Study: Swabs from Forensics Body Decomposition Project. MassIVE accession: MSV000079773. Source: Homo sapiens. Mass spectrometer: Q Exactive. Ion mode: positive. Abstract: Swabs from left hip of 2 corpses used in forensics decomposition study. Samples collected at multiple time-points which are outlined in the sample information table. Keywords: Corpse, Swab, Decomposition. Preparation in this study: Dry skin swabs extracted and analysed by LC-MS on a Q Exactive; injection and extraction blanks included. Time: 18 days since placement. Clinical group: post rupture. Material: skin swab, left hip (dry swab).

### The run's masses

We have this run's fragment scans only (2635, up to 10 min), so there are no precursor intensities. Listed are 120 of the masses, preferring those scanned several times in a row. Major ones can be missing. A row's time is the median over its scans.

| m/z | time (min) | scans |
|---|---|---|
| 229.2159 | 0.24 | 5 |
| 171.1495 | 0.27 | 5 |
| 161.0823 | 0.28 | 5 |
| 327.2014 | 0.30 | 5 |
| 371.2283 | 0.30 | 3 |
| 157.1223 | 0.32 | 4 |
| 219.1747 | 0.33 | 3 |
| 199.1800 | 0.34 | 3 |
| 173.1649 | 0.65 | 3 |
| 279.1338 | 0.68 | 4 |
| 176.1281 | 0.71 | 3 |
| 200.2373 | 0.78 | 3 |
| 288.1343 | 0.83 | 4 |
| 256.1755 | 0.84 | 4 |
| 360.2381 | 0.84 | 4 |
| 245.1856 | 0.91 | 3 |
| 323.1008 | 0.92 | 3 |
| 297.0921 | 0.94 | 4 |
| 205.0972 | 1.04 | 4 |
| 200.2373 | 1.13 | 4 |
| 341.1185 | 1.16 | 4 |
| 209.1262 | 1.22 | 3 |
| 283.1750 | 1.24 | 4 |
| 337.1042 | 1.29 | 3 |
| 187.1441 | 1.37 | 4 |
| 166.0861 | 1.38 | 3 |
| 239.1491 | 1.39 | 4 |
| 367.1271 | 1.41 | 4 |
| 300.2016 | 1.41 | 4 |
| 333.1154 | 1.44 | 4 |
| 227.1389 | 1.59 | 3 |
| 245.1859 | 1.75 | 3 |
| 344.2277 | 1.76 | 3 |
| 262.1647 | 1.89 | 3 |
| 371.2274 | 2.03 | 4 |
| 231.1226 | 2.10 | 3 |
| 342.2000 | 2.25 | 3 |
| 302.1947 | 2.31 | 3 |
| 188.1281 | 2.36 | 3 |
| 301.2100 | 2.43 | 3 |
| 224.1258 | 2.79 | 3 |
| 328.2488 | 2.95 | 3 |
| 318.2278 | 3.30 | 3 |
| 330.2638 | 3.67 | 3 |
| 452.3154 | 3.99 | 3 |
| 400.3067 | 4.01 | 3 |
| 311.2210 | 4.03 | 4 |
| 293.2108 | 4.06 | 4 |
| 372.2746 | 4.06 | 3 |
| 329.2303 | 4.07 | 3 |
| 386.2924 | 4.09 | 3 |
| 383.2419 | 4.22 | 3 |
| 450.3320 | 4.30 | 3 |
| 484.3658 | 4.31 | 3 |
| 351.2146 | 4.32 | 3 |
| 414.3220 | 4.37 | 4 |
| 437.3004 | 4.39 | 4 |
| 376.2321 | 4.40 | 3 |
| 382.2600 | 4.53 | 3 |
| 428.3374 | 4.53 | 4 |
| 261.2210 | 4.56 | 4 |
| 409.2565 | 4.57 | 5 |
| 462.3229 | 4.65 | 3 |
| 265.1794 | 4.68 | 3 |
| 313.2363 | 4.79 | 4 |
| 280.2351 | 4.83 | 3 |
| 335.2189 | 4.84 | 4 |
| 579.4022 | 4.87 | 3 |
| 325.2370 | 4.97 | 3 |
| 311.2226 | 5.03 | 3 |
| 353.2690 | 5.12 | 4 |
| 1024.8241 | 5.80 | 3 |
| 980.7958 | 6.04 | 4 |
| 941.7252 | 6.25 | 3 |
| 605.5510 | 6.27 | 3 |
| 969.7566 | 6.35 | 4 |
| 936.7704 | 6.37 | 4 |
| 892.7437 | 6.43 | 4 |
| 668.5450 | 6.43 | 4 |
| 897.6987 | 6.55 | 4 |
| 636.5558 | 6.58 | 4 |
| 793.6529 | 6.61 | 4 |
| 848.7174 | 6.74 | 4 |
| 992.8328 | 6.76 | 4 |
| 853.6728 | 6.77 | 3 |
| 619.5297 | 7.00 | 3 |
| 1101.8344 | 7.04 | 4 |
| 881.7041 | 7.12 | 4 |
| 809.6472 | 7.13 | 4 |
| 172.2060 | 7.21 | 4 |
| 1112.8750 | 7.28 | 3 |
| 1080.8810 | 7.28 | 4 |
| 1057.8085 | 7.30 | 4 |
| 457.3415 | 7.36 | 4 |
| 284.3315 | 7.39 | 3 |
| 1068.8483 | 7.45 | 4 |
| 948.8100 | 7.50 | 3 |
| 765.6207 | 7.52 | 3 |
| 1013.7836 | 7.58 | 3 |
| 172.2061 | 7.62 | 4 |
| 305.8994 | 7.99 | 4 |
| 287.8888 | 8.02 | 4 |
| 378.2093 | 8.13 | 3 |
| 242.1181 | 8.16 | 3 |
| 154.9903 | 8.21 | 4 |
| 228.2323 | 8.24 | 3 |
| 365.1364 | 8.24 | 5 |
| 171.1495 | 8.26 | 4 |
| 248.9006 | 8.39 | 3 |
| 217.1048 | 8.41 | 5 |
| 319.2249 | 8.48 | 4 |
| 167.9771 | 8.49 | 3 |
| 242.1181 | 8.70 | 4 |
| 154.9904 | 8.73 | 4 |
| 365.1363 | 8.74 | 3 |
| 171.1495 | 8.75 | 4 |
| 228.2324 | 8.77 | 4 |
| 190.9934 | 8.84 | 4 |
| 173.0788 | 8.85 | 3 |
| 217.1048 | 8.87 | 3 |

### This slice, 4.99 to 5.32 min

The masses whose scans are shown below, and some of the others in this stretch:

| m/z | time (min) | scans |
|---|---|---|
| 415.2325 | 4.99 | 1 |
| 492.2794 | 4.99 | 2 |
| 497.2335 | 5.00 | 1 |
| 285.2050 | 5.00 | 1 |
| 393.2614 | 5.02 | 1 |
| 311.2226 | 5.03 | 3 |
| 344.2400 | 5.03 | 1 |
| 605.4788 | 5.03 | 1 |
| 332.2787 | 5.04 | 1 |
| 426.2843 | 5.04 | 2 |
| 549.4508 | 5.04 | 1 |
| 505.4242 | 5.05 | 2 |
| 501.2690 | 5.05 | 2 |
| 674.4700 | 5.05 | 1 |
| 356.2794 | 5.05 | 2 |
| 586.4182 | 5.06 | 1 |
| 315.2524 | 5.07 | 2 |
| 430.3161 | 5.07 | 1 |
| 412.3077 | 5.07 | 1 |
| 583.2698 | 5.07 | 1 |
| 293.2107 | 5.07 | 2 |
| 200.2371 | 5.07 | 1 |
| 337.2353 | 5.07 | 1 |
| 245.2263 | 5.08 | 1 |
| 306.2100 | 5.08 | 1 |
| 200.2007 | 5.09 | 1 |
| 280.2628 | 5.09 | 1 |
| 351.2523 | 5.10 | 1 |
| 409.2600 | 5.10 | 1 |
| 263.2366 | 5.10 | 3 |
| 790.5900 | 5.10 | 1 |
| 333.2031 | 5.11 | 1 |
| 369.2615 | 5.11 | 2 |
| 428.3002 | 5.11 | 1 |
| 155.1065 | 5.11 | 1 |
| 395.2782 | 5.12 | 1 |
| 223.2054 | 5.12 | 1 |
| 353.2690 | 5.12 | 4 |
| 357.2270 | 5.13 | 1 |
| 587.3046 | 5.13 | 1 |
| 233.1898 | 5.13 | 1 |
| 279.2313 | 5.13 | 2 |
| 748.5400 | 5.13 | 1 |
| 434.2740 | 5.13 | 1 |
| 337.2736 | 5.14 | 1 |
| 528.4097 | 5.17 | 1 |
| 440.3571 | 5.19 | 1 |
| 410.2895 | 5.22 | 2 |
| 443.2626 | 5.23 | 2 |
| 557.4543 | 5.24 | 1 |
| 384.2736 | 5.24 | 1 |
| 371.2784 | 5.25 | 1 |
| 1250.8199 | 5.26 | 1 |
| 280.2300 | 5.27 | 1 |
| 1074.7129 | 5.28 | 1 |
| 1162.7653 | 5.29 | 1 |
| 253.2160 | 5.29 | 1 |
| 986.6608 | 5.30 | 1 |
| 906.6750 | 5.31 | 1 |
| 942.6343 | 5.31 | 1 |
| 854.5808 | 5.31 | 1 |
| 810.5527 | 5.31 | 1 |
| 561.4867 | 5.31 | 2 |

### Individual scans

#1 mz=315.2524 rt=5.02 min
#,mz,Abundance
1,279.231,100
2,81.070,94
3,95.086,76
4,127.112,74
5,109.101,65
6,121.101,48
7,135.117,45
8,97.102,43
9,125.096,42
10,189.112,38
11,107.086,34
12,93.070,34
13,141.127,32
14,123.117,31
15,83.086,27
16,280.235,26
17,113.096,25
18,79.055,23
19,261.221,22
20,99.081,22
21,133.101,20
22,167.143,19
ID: A weak lead: FA 18:1;O2, C18H34O4, [M+H]+.
Peak formulas, by exact mass:
  279.231: C18H31O2+ (loss of 2 H2O)
  261.221: C18H29O+ (loss of 3 H2O)
  189.112: C9H17O4+
  167.143: C11H19O+
  141.127: C9H17O+
  135.117: C10H15+
  133.101: C10H13+
  127.112: C8H15O+
  125.096: C8H13O+
  123.117: C9H15+
  113.096: C7H13O+
  109.101: C8H13+
  107.086: C8H11+
  99.081: C6H11O+
  97.102: C7H13+
  95.086: C7H11+
  93.070: C7H9+
  83.086: C6H11+
  81.070: C6H9+
  79.055: C6H7+

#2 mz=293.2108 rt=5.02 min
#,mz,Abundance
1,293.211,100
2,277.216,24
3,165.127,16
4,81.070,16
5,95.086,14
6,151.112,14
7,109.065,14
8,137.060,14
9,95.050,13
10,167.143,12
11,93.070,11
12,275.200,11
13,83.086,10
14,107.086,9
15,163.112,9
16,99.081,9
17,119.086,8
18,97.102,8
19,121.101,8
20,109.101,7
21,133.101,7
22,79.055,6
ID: Composition C18H29O3+; not identified further.
Peak formulas, by exact mass:
  293.211: C18H29O3+ (precursor)
  275.200: C18H27O2+ (loss of H2O)
  167.143: C11H19O+
  165.127: C11H17O+
  163.112: C11H15O+
  151.112: C10H15O+
  137.060: C8H9O2+
  133.101: C10H13+
  119.086: C9H11+
  109.101: C8H13+
  109.065: C7H9O+
  107.086: C8H11+
  99.081: C6H11O+
  97.102: C7H13+
  95.086: C7H11+
  95.050: C6H7O+
  93.070: C7H9+
  83.086: C6H11+
  81.070: C6H9+
  79.055: C6H7+

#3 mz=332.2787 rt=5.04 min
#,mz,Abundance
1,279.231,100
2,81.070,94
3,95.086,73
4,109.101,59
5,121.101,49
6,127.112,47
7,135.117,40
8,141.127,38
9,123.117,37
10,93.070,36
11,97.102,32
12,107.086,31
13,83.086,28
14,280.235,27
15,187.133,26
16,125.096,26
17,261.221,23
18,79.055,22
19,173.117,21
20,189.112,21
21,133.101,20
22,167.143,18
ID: Appears at about the same time as scan 1, and together they fit one molecule, C18H34O4, as [M+H]+ there and [M+NH4]+ here. A weak lead: FA 18:1;O2, C18H34O4, [M+NH4]+.
Peak formulas, by exact mass:
  279.231: C18H31O2+ (loss of 2 H2O + NH3)
  261.221: C18H29O+
  189.112: C9H17O4+
  187.133: C10H19O3+
  173.117: C9H17O3+
  167.143: C11H19O+
  141.127: C9H17O+
  135.117: C10H15+
  133.101: C10H13+
  127.112: C8H15O+
  125.096: C8H13O+
  123.117: C9H15+
  109.101: C8H13+
  107.086: C8H11+
  97.102: C7H13+
  95.086: C7H11+
  93.070: C7H9+
  83.086: C6H11+
  81.070: C6H9+
  79.055: C6H7+

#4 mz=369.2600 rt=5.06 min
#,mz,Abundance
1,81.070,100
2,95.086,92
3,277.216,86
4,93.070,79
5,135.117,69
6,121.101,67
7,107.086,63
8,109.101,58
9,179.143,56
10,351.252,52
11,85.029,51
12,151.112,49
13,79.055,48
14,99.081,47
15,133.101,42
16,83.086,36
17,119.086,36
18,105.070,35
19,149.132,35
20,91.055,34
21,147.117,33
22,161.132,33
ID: Small ions: 161.132 C12H17+, 149.132 C11H17+, 147.117 C11H15+, 135.117 C10H15+, 133.101 C10H13+, 119.086 C9H11+, 109.101 C8H13+, 107.086 C8H11+, 105.070 C8H9+, 99.081 C6H11O+, 95.086 C7H11+, 93.070 C7H9+, 91.055 C7H7+, 85.029 C4H5O2+, 83.086 C6H11+, 81.070 C6H9+, 79.055 C6H7+. Often a marker: 91.055 (benzyl or tropylium); isomers are possible. Formula: undetermined. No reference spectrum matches.

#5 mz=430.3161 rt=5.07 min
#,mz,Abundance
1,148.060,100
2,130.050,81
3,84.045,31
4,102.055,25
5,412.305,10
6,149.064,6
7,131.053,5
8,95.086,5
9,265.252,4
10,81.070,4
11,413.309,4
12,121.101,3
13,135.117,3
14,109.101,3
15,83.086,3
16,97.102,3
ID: Tentatively 2-(12-hydroxyoctadecanoylamino)pentanedioic acid, CCCCCCC(O)CCCCCCCCCCC(=O)NC(CCC(=O)O)C(=O)O or a related isomer (C23H43NO6, [M+H]+). Likely class: Carboxylic acids and derivatives.
Peak formulas, by exact mass:
  412.305: C23H42NO5+ (loss of H2O)
  265.252: C18H33O+
  148.060: C5H10NO4+
  130.050: C5H8NO3+
  102.055: C4H8NO2+
  95.086: C7H11+
  84.045: C4H6NO+
  81.070: C6H9+
Structure candidates for C23H43NO6 [M+H]+, most likely first:
  2-(12-hydroxyoctadecanoylamino)pentanedioic acid, CCCCCCC(O)CCCCCCCCCCC(=O)NC(CCC(=O)O)C(=O)O 0.33
  3-hydroxyoctadecanoyl glutamic acid, CCCCCCCCCCCCCCCC(O)CC(=O)NC(CCC(=O)O)C(=O)O (in silico) 0.06
  other 0.61

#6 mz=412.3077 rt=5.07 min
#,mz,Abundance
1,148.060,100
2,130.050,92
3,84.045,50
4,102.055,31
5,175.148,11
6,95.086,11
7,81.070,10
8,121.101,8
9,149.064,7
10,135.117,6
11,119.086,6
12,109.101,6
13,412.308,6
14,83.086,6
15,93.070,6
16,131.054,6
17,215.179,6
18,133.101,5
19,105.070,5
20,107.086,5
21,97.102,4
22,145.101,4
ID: A weak lead: FA 18:1 amide of glutamic acid, C23H41NO5, [M+H]+.
Peak formulas, by exact mass:
  412.308: C23H42NO5+ (precursor)
  215.179: C16H23+
  175.148: C13H19+
  148.060: C5H10NO4+
  145.101: C11H13+
  135.117: C10H15+
  133.101: C10H13+
  130.050: C5H8NO3+
  119.086: C9H11+
  109.101: C8H13+
  107.086: C8H11+
  105.070: C8H9+
  102.055: C4H8NO2+
  97.102: C7H13+
  95.086: C7H11+
  93.070: C7H9+
  84.045: C4H6NO+
  83.086: C6H11+
  81.070: C6H9+

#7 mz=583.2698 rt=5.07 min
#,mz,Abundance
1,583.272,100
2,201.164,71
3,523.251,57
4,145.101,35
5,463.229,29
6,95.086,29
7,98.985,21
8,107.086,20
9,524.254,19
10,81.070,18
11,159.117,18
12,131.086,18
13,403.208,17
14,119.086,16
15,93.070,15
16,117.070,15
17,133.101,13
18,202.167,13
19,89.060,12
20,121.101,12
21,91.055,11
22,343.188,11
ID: Best ion formula, uncertain: C27H44NaO12+. Another ion of the same compound would help confirm this.
Peak formulas, by exact mass:
  583.272: C27H44NaO12+ (precursor)
  523.251: C25H40NaO10+ (loss of C2H4O2)
  463.229: C23H36NaO8+
  343.188: C19H28NaO4+
  201.164: C15H21+
  159.117: C12H15+
  145.101: C11H13+
  133.101: C10H13+
  131.086: C10H11+
  119.086: C9H11+
  117.070: C9H9+
  107.086: C8H11+
  95.086: C7H11+
  93.070: C7H9+
  91.055: C7H7+
  89.060: C4H9O2+
  81.070: C6H9+

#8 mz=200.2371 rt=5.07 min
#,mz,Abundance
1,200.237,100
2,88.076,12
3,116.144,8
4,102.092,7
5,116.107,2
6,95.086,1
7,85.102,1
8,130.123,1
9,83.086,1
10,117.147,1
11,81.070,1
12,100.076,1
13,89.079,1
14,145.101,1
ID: Composition C13H30N+; not identified further.

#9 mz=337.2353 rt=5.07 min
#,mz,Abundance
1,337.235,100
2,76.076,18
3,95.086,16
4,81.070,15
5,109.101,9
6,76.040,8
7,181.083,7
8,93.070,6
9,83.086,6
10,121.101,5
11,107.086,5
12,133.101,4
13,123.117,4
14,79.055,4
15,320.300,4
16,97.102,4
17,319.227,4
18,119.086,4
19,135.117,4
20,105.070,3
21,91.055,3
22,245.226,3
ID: Elutes with scan 1, and together they fit one molecule, C18H34O4, as [M+H]+ there and [M+Na]+ here. Without that clue: Small ions: 135.117 C10H15+, 133.101 C10H13+, 123.117 C9H15+, 119.086 C9H11+, 109.101 C8H13+, 107.086 C8H11+, 105.070 C8H9+, 97.102 C7H13+, 95.086 C7H11+, 93.070 C7H9+, 91.055 C7H7+, 83.086 C6H11+, 81.070 C6H9+, 79.055 C6H7+, 76.076 C3H10NO+, 76.040 C2H6NO2+. Often a marker: 91.055 (benzyl or tropylium); isomers are possible. Formula: undetermined. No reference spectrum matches.

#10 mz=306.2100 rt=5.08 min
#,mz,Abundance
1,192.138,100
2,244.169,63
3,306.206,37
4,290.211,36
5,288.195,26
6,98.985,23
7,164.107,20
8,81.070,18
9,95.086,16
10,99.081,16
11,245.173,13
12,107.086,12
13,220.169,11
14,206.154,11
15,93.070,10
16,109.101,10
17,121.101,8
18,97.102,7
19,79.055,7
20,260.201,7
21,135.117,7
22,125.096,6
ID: Small ions: 99.081 C6H11O+, 97.102 C7H13+, 95.086 C7H11+, 93.070 C7H9+, 81.070 C6H9+, 79.055 C6H7+. Formula: undetermined. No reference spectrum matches.

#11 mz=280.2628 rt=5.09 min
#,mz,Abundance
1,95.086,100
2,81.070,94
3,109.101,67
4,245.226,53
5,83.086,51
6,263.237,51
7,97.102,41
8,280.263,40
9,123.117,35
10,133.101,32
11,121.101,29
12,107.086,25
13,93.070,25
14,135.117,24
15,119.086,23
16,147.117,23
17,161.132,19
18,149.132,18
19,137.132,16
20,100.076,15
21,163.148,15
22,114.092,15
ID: Probably FA 18:2 amide, C18H33NO, as [M+H]+.
Peak formulas, by exact mass:
  280.263: C18H34NO+ (precursor)
  263.237: C18H31O+ (loss of NH3)
  245.226: C18H29+ (loss of H2O + NH3)
  163.148: C12H19+
  149.132: C11H17+
  147.117: C11H15+
  137.132: C10H17+
  135.117: C10H15+
  133.101: C10H13+
  123.117: C9H15+
  119.086: C9H11+
  114.092: C6H12NO+
  109.101: C8H13+
  107.086: C8H11+
  100.076: C5H10NO+
  97.102: C7H13+
  95.086: C7H11+
  93.070: C7H9+
  83.086: C6H11+
  81.070: C6H9+

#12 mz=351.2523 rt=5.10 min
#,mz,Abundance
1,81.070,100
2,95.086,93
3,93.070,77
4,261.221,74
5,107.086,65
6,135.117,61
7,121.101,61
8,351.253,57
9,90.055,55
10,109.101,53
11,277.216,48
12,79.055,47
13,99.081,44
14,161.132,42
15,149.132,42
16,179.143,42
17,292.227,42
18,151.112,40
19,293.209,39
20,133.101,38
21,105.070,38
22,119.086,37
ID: A weak lead: FA 18:3 ester of lactic acid, C21H34O4, [M+H]+.
Peak formulas, by exact mass:
  351.253: C21H35O4+ (precursor)
  277.216: C18H29O2+ (loss of C3H6O2)
  261.221: C18H29O+ (loss of C3H6O3)
  179.143: C12H19O+
  161.132: C12H17+
  151.112: C10H15O+
  149.132: C11H17+
  135.117: C10H15+
  133.101: C10H13+
  119.086: C9H11+
  109.101: C8H13+
  107.086: C8H11+
  105.070: C8H9+
  99.081: C6H11O+
  95.086: C7H11+
  93.070: C7H9+
  81.070: C6H9+
  79.055: C6H7+

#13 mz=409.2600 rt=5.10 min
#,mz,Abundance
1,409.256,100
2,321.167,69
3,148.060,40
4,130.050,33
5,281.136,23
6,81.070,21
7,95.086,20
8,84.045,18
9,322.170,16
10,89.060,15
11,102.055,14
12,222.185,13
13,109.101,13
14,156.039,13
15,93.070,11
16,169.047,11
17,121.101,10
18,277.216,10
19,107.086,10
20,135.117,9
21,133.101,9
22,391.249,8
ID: Small ions: 135.117 C10H15+, 133.101 C10H13+, 130.050 C5H8NO3+, 109.101 C8H13+, 107.086 C8H11+, 102.055 C4H8NO2+, 95.086 C7H11+, 93.070 C7H9+, 89.060 C4H9O2+, 84.045 C4H6NO+, 81.070 C6H9+. Often a marker: 89.060 (polyethylene glycol unit), 84.045 (glutamate or glutamine fragment); isomers are possible. Formula: undetermined. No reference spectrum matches.

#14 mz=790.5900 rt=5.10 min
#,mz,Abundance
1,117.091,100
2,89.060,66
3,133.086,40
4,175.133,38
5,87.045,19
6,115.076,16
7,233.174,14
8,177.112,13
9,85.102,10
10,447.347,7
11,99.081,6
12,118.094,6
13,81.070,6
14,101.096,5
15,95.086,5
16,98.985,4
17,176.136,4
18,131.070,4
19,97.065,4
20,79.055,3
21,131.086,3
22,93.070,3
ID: Small ions: 133.086 C6H13O3+, 117.091 C6H13O2+, 115.076 C6H11O2+, 99.081 C6H11O+, 89.060 C4H9O2+, 87.045 C4H7O2+, 85.102 C6H13+, 81.070 C6H9+. Often a marker: 133.086 (polyethylene glycol unit), 89.060 (polyethylene glycol unit); isomers are possible. Formula: undetermined. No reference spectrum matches.

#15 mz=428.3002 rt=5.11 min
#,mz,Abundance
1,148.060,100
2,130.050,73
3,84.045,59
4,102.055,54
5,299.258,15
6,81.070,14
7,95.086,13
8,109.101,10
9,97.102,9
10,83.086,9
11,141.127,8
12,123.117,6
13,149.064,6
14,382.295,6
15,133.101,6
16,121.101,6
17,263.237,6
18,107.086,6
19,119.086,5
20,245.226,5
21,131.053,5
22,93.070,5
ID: C23H42NO6+; most likely C23H41NO6 as [M+H]+. No structure assigned. Likely class: Carboxylic acids and derivatives.
Peak formulas, by exact mass:
  382.295: C22H40NO4+ (loss of CH2O2)
  299.258: C18H35O3+
  263.237: C18H31O+
  245.226: C18H29+
  148.060: C5H10NO4+
  141.127: C9H17O+
  133.101: C10H13+
  130.050: C5H8NO3+
  123.117: C9H15+
  119.086: C9H11+
  109.101: C8H13+
  107.086: C8H11+
  102.055: C4H8NO2+
  97.102: C7H13+
  95.086: C7H11+
  93.070: C7H9+
  84.045: C4H6NO+
  83.086: C6H11+
  81.070: C6H9+

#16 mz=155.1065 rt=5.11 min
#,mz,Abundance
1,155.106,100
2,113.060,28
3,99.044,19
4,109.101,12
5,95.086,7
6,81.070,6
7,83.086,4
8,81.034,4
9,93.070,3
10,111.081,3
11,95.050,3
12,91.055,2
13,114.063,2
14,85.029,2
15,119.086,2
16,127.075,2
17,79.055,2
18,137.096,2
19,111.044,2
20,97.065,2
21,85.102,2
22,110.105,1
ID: C9H15O2+; most likely C9H14O2 as [M+H]+. No structure assigned.
Peak formulas, by exact mass:
  155.106: C9H15O2+ (precursor)
  137.096: C9H13O+ (loss of H2O)
  127.075: C7H11O2+ (loss of C2H4)
  119.086: C9H11+ (loss of 2 H2O)
  113.060: C6H9O2+ (loss of C3H6)
  111.081: C7H11O+ (loss of C2H4O)
  111.044: C6H7O2+ (loss of C3H8)
  109.101: C8H13+ (loss of CH2O2)
  99.044: C5H7O2+ (loss of C4H8)
  97.065: C6H9O+ (loss of C3H6O)
  95.086: C7H11+ (loss of C2H4O2)
  95.050: C6H7O+ (loss of C3H8O)
  93.070: C7H9+ (loss of C2H6O2)
  91.055: C7H7+
  85.102: C6H13+ (loss of C3H2O2)
  85.029: C4H5O2+ (loss of C5H10)
  83.086: C6H11+ (loss of C3H4O2)
  81.070: C6H9+ (loss of C3H6O2)
  81.034: C5H5O+ (loss of C4H10O)
  79.055: C6H7+ (loss of C3H8O2)

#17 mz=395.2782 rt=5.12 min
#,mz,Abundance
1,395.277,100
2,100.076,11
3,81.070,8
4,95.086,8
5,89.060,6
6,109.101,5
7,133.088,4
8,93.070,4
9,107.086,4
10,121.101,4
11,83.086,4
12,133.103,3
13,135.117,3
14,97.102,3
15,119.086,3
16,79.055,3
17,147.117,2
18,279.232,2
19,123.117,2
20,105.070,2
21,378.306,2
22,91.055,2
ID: Small ions: 147.117 C11H15+, 135.117 C10H15+, 123.117 C9H15+, 119.086 C9H11+, 109.101 C8H13+, 107.086 C8H11+, 105.070 C8H9+, 100.076 C5H10NO+, 97.102 C7H13+, 95.086 C7H11+, 93.070 C7H9+, 91.055 C7H7+, 89.060 C4H9O2+, 83.086 C6H11+, 81.070 C6H9+, 79.055 C6H7+. Often a marker: 91.055 (benzyl or tropylium), 89.060 (polyethylene glycol unit); isomers are possible. Formula: undetermined. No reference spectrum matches.

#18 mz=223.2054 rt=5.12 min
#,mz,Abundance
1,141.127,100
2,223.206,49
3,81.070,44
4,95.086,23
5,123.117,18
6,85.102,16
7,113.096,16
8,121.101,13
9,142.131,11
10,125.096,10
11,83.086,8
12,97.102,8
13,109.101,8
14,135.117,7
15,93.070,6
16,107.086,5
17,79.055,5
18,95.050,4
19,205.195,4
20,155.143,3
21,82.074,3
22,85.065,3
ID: Composition C15H27O+; not identified further.
Peak formulas, by exact mass:
  223.206: C15H27O+ (precursor)
  205.195: C15H25+ (loss of H2O)
  141.127: C9H17O+ (loss of C6H10)
  135.117: C10H15+ (loss of C5H12O)
  125.096: C8H13O+ (loss of C7H14)
  123.117: C9H15+
  113.096: C7H13O+
  109.101: C8H13+
  107.086: C8H11+
  97.102: C7H13+
  95.086: C7H11+
  95.050: C6H7O+
  93.070: C7H9+
  85.102: C6H13+
  83.086: C6H11+
  81.070: C6H9+
  79.055: C6H7+

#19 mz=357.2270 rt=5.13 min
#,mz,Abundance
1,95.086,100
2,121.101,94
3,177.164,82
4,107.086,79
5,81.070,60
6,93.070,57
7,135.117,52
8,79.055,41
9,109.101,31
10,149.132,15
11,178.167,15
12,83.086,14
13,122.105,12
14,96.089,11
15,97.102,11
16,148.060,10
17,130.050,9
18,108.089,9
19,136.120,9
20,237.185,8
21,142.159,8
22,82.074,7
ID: C19H33O6+; most likely C19H32O6 as [M+H]+. No structure assigned.
Peak formulas, by exact mass:
  237.185: C15H25O2+
  177.164: C13H21+
  149.132: C11H17+
  135.117: C10H15+
  109.101: C8H13+
  107.086: C8H11+
  97.102: C7H13+
  95.086: C7H11+
  93.070: C7H9+
  83.086: C6H11+
  81.070: C6H9+
  79.055: C6H7+

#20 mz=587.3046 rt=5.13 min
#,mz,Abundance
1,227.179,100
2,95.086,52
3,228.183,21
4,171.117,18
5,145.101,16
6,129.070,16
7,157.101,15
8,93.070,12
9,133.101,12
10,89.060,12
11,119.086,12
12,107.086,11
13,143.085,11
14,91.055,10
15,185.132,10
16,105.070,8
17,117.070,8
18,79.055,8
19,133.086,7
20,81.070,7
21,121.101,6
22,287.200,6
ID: Best ion formula, uncertain: C29H47O12+.
Peak formulas, by exact mass:
  287.200: C19H27O2+
  227.179: C17H23+
  185.132: C14H17+
  171.117: C13H15+
  157.101: C12H13+
  145.101: C11H13+
  143.085: C11H11+
  133.101: C10H13+
  133.086: C6H13O3+
  129.070: C10H9+
  119.086: C9H11+
  117.070: C9H9+
  107.086: C8H11+
  105.070: C8H9+
  95.086: C7H11+
  93.070: C7H9+
  91.055: C7H7+
  89.060: C4H9O2+
  81.070: C6H9+
  79.055: C6H7+

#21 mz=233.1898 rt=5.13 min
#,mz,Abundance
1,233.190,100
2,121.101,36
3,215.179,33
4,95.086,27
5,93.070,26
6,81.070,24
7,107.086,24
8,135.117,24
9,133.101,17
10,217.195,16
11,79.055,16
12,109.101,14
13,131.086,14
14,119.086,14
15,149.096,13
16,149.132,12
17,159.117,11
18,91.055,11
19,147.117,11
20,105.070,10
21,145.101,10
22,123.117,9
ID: Composition C16H25O+; not identified further.
Peak formulas, by exact mass:
  233.190: C16H25O+ (precursor)
  215.179: C16H23+ (loss of H2O)
  159.117: C12H15+ (loss of C4H10O)
  149.132: C11H17+ (loss of C5H8O)
  149.096: C10H13O+ (loss of C6H12)
  147.117: C11H15+ (loss of C5H10O)
  145.101: C11H13+ (loss of C5H12O)
  135.117: C10H15+ (loss of C6H10O)
  133.101: C10H13+
  131.086: C10H11+
  123.117: C9H15+
  119.086: C9H11+
  109.101: C8H13+
  107.086: C8H11+
  105.070: C8H9+
  95.086: C7H11+
  93.070: C7H9+
  91.055: C7H7+
  81.070: C6H9+
  79.055: C6H7+

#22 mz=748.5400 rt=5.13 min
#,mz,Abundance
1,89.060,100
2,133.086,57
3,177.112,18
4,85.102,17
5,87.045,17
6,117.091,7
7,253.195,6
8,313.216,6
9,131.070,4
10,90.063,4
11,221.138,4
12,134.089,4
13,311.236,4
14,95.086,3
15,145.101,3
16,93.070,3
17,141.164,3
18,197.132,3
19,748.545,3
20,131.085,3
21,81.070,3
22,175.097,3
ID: Best ion formula, uncertain: C36H78NO14+.
Peak formulas, by exact mass:
  748.545: C36H78NO14+ (precursor)
  313.216: C21H29O2+
  253.195: C19H25+
  221.138: C10H21O5+
  177.112: C8H17O4+
  133.086: C6H13O3+
  131.070: C6H11O3+
  117.091: C6H13O2+
  89.060: C4H9O2+
  87.045: C4H7O2+
  85.102: C6H13+
Structure candidates for C36H74O14 [M+NH4]+, most likely first:
  CCCCCCCCCCOCCOCCOCCOCCOCCOCCOCCOCCOCCOCCOCCOCCOCCO 0.34
  other 0.66

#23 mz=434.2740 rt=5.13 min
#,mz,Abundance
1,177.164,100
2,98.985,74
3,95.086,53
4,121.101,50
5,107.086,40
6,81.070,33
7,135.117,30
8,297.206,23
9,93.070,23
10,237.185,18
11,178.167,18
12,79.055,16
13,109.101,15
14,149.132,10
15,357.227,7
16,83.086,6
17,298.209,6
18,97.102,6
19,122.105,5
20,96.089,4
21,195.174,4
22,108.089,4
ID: C21H40NO8+; most likely C21H36O8 as [M+NH4]+. No structure assigned. Likely class: Carboxylic acids and derivatives.
Peak formulas, by exact mass:
  357.227: C19H33O6+ (loss of C2H7NO2)
  297.206: C17H29O4+
  237.185: C15H25O2+
  177.164: C13H21+
  149.132: C11H17+
  135.117: C10H15+
  109.101: C8H13+
  107.086: C8H11+
  97.102: C7H13+
  95.086: C7H11+
  93.070: C7H9+
  83.086: C6H11+
  81.070: C6H9+
  79.055: C6H7+

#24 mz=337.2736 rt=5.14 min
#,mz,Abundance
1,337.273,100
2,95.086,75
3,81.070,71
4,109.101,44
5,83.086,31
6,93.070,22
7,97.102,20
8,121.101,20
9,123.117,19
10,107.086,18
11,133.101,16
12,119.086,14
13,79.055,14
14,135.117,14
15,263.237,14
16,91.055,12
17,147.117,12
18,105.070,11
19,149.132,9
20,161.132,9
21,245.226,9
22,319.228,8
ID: Composition C21H37O3+; not identified further.
Peak formulas, by exact mass:
  337.273: C21H37O3+ (precursor)
  263.237: C18H31O+ (loss of C3H6O2)
  245.226: C18H29+ (loss of C3H8O3)
  161.132: C12H17+
  149.132: C11H17+
  147.117: C11H15+
  135.117: C10H15+
  133.101: C10H13+
  123.117: C9H15+
  119.086: C9H11+
  109.101: C8H13+
  107.086: C8H11+
  105.070: C8H9+
  97.102: C7H13+
  95.086: C7H11+
  93.070: C7H9+
  91.055: C7H7+
  83.086: C6H11+
  81.070: C6H9+
  79.055: C6H7+

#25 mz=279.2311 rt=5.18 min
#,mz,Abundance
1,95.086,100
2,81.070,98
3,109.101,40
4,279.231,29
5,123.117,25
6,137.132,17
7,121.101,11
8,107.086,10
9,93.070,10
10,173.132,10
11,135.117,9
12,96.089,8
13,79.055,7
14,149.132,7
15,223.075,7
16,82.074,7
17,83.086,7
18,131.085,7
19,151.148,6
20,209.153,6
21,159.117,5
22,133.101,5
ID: [M+H]+ of FA 18:3, C18H30O2; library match, given at the level the spectrum supports. (fatty acid).
Peak formulas, by exact mass:
  279.231: C18H31O2+ (precursor)
  209.153: C13H21O2+ (loss of C5H10)
  151.148: C11H19+
  149.132: C11H17+
  137.132: C10H17+
  135.117: C10H15+
  133.101: C10H13+
  131.085: C10H11+
  123.117: C9H15+
  109.101: C8H13+
  107.086: C8H11+
  95.086: C7H11+
  93.070: C7H9+
  83.086: C6H11+
  81.070: C6H9+
  79.055: C6H7+

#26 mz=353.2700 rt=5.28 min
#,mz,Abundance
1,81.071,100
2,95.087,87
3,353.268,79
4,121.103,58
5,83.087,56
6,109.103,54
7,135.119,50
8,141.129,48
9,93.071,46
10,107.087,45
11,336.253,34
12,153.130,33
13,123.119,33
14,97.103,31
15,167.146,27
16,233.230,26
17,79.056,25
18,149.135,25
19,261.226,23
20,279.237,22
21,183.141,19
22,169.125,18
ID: Best ion formula, uncertain: C21H37O4+. A better scan would help confirm this. Some main peaks are unassigned, so the spectrum may be mixed.

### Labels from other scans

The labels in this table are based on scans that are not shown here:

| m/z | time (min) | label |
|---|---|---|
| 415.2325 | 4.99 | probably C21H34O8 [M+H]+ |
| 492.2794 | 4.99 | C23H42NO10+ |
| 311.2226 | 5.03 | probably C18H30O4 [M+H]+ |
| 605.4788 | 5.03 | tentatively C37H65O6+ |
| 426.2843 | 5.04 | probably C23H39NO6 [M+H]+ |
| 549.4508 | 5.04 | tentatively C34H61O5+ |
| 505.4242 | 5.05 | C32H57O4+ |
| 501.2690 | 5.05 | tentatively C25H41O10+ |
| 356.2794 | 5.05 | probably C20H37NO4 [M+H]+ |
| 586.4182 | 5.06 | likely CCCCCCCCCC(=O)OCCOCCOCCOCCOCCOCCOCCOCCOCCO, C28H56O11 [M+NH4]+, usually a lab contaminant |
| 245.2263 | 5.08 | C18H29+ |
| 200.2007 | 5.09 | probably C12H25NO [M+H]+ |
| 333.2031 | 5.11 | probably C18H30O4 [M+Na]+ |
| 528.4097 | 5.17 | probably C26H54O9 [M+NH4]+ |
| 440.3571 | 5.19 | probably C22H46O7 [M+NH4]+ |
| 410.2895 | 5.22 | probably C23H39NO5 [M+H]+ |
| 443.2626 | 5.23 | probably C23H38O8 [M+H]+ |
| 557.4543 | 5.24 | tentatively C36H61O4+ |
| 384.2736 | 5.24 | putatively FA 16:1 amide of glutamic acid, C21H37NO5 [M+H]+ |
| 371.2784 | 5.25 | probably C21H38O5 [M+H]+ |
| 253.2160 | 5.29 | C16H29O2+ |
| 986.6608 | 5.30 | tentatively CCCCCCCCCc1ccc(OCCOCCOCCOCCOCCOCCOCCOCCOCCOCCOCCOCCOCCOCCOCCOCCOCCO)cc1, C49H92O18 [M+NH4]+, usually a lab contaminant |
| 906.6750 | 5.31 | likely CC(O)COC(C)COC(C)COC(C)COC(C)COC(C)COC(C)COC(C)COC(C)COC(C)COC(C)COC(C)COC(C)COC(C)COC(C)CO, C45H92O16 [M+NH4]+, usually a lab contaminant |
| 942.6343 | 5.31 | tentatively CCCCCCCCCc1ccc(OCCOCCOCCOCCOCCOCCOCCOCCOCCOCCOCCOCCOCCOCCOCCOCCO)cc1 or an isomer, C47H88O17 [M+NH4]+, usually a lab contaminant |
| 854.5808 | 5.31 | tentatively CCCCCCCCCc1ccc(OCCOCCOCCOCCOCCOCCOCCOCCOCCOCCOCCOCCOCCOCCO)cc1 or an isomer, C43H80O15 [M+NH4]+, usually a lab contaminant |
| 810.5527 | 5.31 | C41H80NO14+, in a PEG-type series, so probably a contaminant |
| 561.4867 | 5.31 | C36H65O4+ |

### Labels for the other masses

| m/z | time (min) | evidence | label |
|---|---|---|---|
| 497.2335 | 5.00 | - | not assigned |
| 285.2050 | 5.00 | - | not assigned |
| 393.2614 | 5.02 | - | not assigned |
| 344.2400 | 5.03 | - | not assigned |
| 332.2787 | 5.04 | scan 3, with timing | probably [M+NH4]+ of the molecule that gives 315.2524 (tentatively FA 18:1;O2) |
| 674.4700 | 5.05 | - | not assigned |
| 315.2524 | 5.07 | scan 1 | tentatively FA 18:1;O2, C18H34O4 [M+H]+ |
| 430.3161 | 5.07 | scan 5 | tentatively 2-(12-hydroxyoctadecanoylamino)pentanedioic acid or an isomer, C23H43NO6 [M+H]+ |
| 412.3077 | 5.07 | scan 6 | tentatively FA 18:1 amide of glutamic acid, C23H41NO5 [M+H]+ |
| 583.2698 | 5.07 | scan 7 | tentatively C27H44NaO12+ |
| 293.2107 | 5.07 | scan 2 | C18H29O3+ |
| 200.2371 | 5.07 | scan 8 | probably C13H30N+ |
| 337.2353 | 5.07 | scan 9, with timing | probably [M+Na]+ of the molecule that gives 315.2524 (tentatively FA 18:1;O2) |
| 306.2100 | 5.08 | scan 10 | not assigned |
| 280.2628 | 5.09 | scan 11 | likely FA 18:2 amide, C18H33NO [M+H]+ |
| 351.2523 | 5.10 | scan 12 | tentatively FA 18:3 ester of lactic acid, C21H34O4 [M+H]+ |
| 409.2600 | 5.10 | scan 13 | not assigned |
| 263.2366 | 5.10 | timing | probably [M+H-NH3]+ of the molecule that gives 280.2628 (likely FA 18:2 amide) |
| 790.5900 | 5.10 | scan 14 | not assigned |
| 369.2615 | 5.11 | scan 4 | not assigned |
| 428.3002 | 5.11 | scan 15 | probably C23H41NO6 [M+H]+ |
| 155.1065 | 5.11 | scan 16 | probably C9H14O2 [M+H]+ |
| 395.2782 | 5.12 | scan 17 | not assigned |
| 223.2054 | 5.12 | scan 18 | C15H27O+ |
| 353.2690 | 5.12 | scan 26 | tentatively C21H37O4+ (the spectrum may be mixed) |
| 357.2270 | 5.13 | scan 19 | probably C19H32O6 [M+H]+ |
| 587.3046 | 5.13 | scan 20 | tentatively C29H47O12+ |
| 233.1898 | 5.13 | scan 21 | C16H25O+ |
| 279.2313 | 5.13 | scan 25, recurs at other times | putatively FA 18:3, C18H30O2 [M+H]+ (perhaps background, or a peak's tail) |
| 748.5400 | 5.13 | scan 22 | tentatively C36H78NO14+ |
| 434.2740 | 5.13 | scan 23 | probably C21H36O8 [M+NH4]+ |
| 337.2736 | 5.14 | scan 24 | C21H37O3+ |
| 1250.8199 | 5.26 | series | likely an ethoxylated polymer, in a series 44.026 Da apart in neutral mass |
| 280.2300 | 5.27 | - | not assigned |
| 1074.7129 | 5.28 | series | likely an ethoxylated polymer, in a series 44.026 Da apart in neutral mass |
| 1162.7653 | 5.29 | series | likely an ethoxylated polymer, in a series 44.026 Da apart in neutral mass |

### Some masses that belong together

- At 5.07 min, 3 masses probably come from one molecule, tentatively FA 18:1;O2 (C18H34O4): 315.2524 [M+H]+, 337.2353 [M+Na]+ and 332.2787 [M+NH4]+.
- At 5.09 min, 2 masses probably come from one molecule, likely FA 18:2 amide (C18H33NO): 280.2628 [M+H]+ and 263.2366 [M+H-NH3]+.